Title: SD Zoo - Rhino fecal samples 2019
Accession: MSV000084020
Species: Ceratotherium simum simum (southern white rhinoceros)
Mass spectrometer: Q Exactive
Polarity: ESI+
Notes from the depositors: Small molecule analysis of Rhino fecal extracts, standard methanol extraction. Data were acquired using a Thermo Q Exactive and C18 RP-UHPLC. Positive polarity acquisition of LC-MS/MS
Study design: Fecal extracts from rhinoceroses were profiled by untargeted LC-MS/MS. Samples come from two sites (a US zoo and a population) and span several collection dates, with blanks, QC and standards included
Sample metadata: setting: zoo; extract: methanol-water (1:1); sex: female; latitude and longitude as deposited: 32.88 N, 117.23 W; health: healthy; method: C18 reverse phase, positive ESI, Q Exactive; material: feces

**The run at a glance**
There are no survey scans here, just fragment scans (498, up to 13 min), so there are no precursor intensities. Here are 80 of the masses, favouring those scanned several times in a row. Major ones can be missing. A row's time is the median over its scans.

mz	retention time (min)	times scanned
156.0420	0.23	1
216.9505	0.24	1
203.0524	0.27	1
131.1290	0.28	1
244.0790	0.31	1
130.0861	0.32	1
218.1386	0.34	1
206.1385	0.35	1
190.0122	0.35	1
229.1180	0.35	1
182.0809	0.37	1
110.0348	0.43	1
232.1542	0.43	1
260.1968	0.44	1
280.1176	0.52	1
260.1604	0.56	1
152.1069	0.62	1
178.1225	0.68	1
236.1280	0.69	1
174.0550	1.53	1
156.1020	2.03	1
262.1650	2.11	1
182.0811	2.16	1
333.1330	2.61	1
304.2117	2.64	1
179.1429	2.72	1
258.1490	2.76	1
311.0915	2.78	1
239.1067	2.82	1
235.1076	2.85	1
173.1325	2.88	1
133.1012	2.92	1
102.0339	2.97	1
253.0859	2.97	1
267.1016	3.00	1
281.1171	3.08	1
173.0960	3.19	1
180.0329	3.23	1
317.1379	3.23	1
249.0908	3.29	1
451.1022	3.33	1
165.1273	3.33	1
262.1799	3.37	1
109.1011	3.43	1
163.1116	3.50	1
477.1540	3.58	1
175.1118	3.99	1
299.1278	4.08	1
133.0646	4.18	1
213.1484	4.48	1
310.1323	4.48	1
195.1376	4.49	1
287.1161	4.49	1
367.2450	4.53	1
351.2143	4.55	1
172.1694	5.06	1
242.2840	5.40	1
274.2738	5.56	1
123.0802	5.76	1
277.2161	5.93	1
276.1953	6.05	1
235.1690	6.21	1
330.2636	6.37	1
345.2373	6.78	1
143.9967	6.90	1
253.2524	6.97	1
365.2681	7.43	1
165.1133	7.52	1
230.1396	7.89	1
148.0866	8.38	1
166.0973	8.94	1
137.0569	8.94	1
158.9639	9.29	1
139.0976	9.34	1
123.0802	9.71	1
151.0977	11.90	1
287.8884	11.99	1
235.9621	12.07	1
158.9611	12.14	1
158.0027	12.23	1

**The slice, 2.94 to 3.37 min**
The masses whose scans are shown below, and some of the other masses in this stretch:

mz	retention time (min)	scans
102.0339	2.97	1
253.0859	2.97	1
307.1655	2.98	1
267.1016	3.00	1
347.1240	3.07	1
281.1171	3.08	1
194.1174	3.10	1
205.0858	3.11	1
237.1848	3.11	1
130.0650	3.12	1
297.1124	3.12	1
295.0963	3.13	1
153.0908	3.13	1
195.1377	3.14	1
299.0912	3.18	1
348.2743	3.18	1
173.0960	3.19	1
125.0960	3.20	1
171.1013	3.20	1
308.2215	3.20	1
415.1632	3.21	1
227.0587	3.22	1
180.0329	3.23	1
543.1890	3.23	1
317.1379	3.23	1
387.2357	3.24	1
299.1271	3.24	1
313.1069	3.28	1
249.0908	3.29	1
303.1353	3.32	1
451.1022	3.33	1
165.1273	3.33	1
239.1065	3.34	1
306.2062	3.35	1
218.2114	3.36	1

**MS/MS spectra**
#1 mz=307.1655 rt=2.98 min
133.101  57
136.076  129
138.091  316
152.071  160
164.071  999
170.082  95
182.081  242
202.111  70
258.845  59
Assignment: The ion is C16H23N2O4+.
Annotated peaks: 133.101 C10H13+ | 136.076 C8H10NO+ | 138.091 C8H12NO+ | 152.071 C8H10NO2+ | 164.071 C9H10NO2+ | 170.082 C8H12NO3+ | 182.081 C9H12NO3+

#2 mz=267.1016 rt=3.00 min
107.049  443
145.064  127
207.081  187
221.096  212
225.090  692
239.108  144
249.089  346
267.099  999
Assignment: The ion is C17H15O3+.
Annotated peaks: 107.049 C7H7O+ | 145.064 C10H9O+ | 207.081 C15H11O+ loss of C2H4O2 | 221.096 C16H13O+ loss of CH2O2 | 225.090 C15H13O2+ loss of C2H2O | 267.099 C17H15O3+ precursor

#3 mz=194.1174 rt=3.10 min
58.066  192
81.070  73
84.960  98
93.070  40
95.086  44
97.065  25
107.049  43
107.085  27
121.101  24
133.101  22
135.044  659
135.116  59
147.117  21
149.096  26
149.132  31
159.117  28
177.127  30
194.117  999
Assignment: The ion is C11H16NO2+.
Annotated peaks: 58.066 C3H8N+ | 81.070 C6H9+ | 93.070 C7H9+ | 95.086 C7H11+ loss of C4H5NO2 | 107.049 C7H7O+ loss of C4H9NO | 107.085 C8H11+ loss of C3H5NO2 | 135.044 C8H7O2+ loss of C3H9N | 135.116 C10H15+ loss of CHNO2 | 194.117 C11H16NO2+ precursor

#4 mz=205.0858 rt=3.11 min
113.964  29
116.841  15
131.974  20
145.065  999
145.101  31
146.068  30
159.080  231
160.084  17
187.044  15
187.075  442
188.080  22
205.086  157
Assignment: The ion is C12H13O3+.
Annotated peaks: 145.065 C10H9O+ loss of C2H4O2 | 159.080 C11H11O+ loss of CH2O2 | 187.075 C12H11O2+ loss of H2O | 205.086 C12H13O3+ precursor

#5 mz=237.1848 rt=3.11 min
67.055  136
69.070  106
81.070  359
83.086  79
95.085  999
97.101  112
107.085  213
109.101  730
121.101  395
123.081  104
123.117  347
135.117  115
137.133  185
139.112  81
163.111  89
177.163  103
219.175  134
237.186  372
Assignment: C15H25O2+; most likely C15H24O2 as [M+H]+. No structure assigned.
Annotated peaks: 67.055 C5H7+ | 69.070 C5H9+ | 81.070 C6H9+ | 83.086 C6H11+ | 95.085 C7H11+ | 97.101 C7H13+ | 107.085 C8H11+ | 109.101 C8H13+ | 121.101 C9H13+ | 123.081 C8H11O+ | 123.117 C9H15+ | 135.117 C10H15+ | 137.133 C10H17+ | 139.112 C9H15O+ loss of C6H10O | 163.111 C11H15O+ loss of C4H10O | 177.163 C13H21+ loss of C2H4O2 | 219.175 C15H23O+ loss of H2O | 237.186 C15H25O2+ precursor

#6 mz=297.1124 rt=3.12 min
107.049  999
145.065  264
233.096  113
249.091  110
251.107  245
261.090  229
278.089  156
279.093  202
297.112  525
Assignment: C18H17O4+; most likely C18H16O4 as [M+H]+. No structure assigned.
Annotated peaks: 107.049 C7H7O+ | 145.065 C10H9O+ | 233.096 C17H13O+ loss of CH2O2 + H2O | 249.091 C17H13O2+ loss of CH4O2 | 251.107 C17H15O2+ loss of CH2O2 | 261.090 C18H13O2+ loss of 2 H2O | 297.112 C18H17O4+ precursor

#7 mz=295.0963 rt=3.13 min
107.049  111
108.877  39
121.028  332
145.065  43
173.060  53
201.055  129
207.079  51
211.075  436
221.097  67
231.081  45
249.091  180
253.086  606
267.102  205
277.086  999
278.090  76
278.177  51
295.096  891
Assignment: The ion is C18H15O4+.
Annotated peaks: 107.049 C7H7O+ | 121.028 C7H5O2+ | 145.065 C10H9O+ | 173.060 C11H9O2+ | 201.055 C12H9O3+ loss of C6H6O | 211.075 C14H11O2+ loss of C4H4O2 | 221.097 C16H13O+ loss of C2H2O3 | 231.081 C17H11O+ loss of CH2O2 + H2O | 249.091 C17H13O2+ loss of CH2O2 | 253.086 C16H13O3+ loss of C2H2O | 267.102 C17H15O3+ loss of CO | 277.086 C18H13O3+ loss of H2O | 295.096 C18H15O4+ precursor

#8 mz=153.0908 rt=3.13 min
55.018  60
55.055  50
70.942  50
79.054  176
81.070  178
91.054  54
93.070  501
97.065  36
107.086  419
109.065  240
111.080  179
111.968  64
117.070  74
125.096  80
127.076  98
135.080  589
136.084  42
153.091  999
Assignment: The ion is C9H13O2+.
Annotated peaks: 55.018 C3H3O+ loss of C6H10O | 55.055 C4H7+ loss of C5H6O2 | 79.054 C6H7+ loss of C3H6O2 | 81.070 C6H9+ loss of C3H4O2 | 91.054 C7H7+ loss of C2H6O2 | 93.070 C7H9+ loss of C2H4O2 | 97.065 C6H9O+ loss of C3H4O | 107.086 C8H11+ loss of CH2O2 | 109.065 C7H9O+ loss of C2H4O | 111.080 C7H11O+ loss of C2H2O | 117.070 C9H9+ loss of 2 H2O | 125.096 C8H13O+ loss of CO | 127.076 C7H11O2+ loss of C2H2 | 135.080 C9H11O+ loss of H2O | 153.091 C9H13O2+ precursor

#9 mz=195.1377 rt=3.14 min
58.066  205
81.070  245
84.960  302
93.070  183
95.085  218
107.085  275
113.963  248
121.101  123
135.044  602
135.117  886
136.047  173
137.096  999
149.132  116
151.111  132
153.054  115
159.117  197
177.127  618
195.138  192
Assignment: The ion is C12H19O2+.
Annotated peaks: 81.070 C6H9+ | 93.070 C7H9+ | 95.085 C7H11+ | 107.085 C8H11+ loss of C4H8O2 | 121.101 C9H13+ loss of C3H6O2 | 135.117 C10H15+ loss of C2H4O2 | 137.096 C9H13O+ loss of C3H6O | 149.132 C11H17+ loss of CH2O2 | 151.111 C10H15O+ loss of C2H4O | 159.117 C12H15+ loss of 2 H2O | 177.127 C12H17O+ loss of H2O | 195.138 C12H19O2+ precursor

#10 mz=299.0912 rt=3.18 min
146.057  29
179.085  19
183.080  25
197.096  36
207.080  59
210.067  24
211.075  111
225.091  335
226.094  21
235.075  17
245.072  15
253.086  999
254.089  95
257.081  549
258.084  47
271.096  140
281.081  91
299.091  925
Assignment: The ion is C17H15O5+.
Annotated peaks: 207.080 C15H11O+ loss of C2H4O4 | 211.075 C14H11O2+ loss of C3H4O3 | 225.091 C15H13O2+ loss of C2H2O3 | 253.086 C16H13O3+ loss of CH2O2 | 257.081 C15H13O4+ loss of C2H2O | 271.096 C16H15O4+ loss of CO | 281.081 C17H13O4+ loss of H2O | 299.091 C17H15O5+ precursor

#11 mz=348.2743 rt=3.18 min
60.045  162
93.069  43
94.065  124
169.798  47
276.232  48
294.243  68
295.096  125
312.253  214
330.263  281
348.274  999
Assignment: C18H38NO5+; most likely C18H37NO5 as [M+H]+. No structure assigned.
Annotated peaks: 60.045 C2H6NO+ | 93.069 C7H9+ | 94.065 C6H8N+ | 276.232 C18H30NO+ | 294.243 C18H32NO2+ loss of 3 H2O | 312.253 C18H34NO3+ loss of 2 H2O | 330.263 C18H36NO4+ loss of H2O | 348.274 C18H38NO5+ precursor
Structure candidates for C18H37NO5 [M+H]+, most likely first: OCCCCCCCCCCCCC(O)C1NC(CO)C(O)C1O (18%) | Broussonetine M, OCCCC(O)CCCCCCCCCC1NC(CO)C(O)C1O (13%) | OCCCCC(O)CCCCCCCCC1NC(CO)C(O)C1O (8%) | none of these (61%)

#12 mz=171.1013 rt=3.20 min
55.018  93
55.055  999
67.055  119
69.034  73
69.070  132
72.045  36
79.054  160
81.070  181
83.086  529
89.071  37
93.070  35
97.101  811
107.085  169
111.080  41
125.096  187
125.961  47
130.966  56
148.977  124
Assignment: The ion is C9H15O3+.
Annotated peaks: 55.018 C3H3O+ | 55.055 C4H7+ | 67.055 C5H7+ | 69.034 C4H5O+ | 69.070 C5H9+ | 79.054 C6H7+ loss of C3H8O3 | 81.070 C6H9+ loss of C3H6O3 | 83.086 C6H11+ loss of C3H4O3 | 97.101 C7H13+ loss of C2H2O3 | 107.085 C8H11+ loss of CH2O2 + H2O | 111.080 C7H11O+ loss of C2H4O2 | 125.096 C8H13O+ loss of CH2O2

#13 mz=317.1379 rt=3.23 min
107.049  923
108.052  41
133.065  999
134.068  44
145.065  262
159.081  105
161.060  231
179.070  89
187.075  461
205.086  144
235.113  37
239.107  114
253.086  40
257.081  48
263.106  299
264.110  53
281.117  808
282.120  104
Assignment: C18H21O5+; most likely C18H20O5 as [M+H]+. No structure assigned.
Annotated peaks: 107.049 C7H7O+ | 133.065 C9H9O+ | 145.065 C10H9O+ | 159.081 C11H11O+ | 161.060 C10H9O2+ | 179.070 C10H11O3+ | 187.075 C12H11O2+ | 205.086 C12H13O3+ | 239.107 C16H15O2+ loss of C2H6O3 | 257.081 C15H13O4+ loss of C3H8O | 263.106 C18H15O2+ loss of 3 H2O | 281.117 C18H17O3+ loss of 2 H2O

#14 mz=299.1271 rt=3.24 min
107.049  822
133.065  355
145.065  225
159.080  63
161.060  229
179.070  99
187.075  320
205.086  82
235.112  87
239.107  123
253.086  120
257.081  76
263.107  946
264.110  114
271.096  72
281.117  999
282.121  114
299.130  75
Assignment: Appears at about the same time as scan 13, and the two masses fit one molecule, C18H20O5, as [M+H]+ there and [M+H-H2O]+ here. From this scan alone: C18H18O4, [M+H]+: Enterolactone or an isomer (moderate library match). O=C1OCC(Cc2cccc(O)c2)C1Cc1cccc(O)c1. (Furanoid lignans).
Annotated peaks: 107.049 C7H7O+ | 133.065 C9H9O+ | 145.065 C10H9O+ | 159.080 C11H11O+ | 161.060 C10H9O2+ | 179.070 C10H11O3+ | 187.075 C12H11O2+ | 205.086 C12H13O3+ loss of C6H6O | 235.112 C17H15O+ loss of CH2O2 + H2O | 239.107 C16H15O2+ loss of C2H4O2 | 263.107 C18H15O2+ loss of 2 H2O | 281.117 C18H17O3+ loss of H2O | 299.130 C18H19O4+ precursor

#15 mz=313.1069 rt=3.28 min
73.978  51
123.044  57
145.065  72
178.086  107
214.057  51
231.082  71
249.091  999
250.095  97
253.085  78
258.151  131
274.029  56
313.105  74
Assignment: The ion is C18H17O5+.
Annotated peaks: 123.044 C7H7O2+ | 145.065 C10H9O+ | 249.091 C17H13O2+ loss of CH2O2 + H2O | 253.085 C16H13O3+ loss of C2H4O2 | 313.105 C18H17O5+ precursor
Structure candidates for C18H16O5 [M+H]+, most likely first: O=C(O)CCC1(CCC(=O)O)C(=O)c2cccc3cccc1c23 (10%) | O=C1C2=C(C(=O)c3ccccc31)C(O)C1CC(O)CCC1=C2O (4%) | none of these (86%)

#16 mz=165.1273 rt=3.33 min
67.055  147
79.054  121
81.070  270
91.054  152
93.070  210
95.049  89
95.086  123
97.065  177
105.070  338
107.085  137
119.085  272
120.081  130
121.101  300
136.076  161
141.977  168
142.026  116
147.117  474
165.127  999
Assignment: Formula only (level 4): ion C11H17O+; adduct uncertain.
Annotated peaks: 67.055 C5H7+ loss of C6H10O | 79.054 C6H7+ loss of C5H10O | 81.070 C6H9+ loss of C5H8O | 91.054 C7H7+ loss of C4H10O | 93.070 C7H9+ loss of C4H8O | 95.049 C6H7O+ loss of C5H10 | 95.086 C7H11+ loss of C4H6O | 97.065 C6H9O+ loss of C5H8 | 105.070 C8H9+ loss of C3H8O | 107.085 C8H11+ loss of C3H6O | 119.085 C9H11+ loss of C2H6O | 121.101 C9H13+ loss of C2H4O | 147.117 C11H15+ loss of H2O | 165.127 C11H17O+ precursor

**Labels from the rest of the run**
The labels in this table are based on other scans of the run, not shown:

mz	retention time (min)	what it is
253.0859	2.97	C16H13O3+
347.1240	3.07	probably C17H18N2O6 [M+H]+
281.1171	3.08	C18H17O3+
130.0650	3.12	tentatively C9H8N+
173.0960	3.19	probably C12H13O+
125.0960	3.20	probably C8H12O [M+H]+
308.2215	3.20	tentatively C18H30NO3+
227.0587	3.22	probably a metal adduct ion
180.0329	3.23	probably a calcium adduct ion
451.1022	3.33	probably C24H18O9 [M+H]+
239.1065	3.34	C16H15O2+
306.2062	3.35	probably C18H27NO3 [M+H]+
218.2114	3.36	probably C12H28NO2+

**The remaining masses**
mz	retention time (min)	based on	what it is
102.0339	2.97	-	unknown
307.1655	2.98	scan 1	C16H23N2O4+
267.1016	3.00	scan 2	C17H15O3+
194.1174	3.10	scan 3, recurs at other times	C11H16NO2+ (perhaps background, or a peak's tail)
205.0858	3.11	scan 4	C12H13O3+
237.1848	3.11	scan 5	probably C15H24O2 [M+H]+
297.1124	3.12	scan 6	probably C18H16O4 [M+H]+
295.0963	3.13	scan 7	C18H15O4+
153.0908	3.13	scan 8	C9H13O2+
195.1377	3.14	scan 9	C12H19O2+
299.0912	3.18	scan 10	C17H15O5+
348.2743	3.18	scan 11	probably C18H37NO5 [M+H]+
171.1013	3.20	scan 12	C9H15O3+
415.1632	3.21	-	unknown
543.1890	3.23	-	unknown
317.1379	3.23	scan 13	probably C18H20O5 [M+H]+
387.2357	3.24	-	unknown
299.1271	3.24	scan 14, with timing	tentatively Enterolactone or an isomer, C18H18O4 [M+H]+, though it may just be [M+H-H2O]+ of the molecule that gives 317.1379 (C18H20O5)
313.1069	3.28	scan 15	C18H17O5+
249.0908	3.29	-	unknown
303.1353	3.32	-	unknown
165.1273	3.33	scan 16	C11H17O+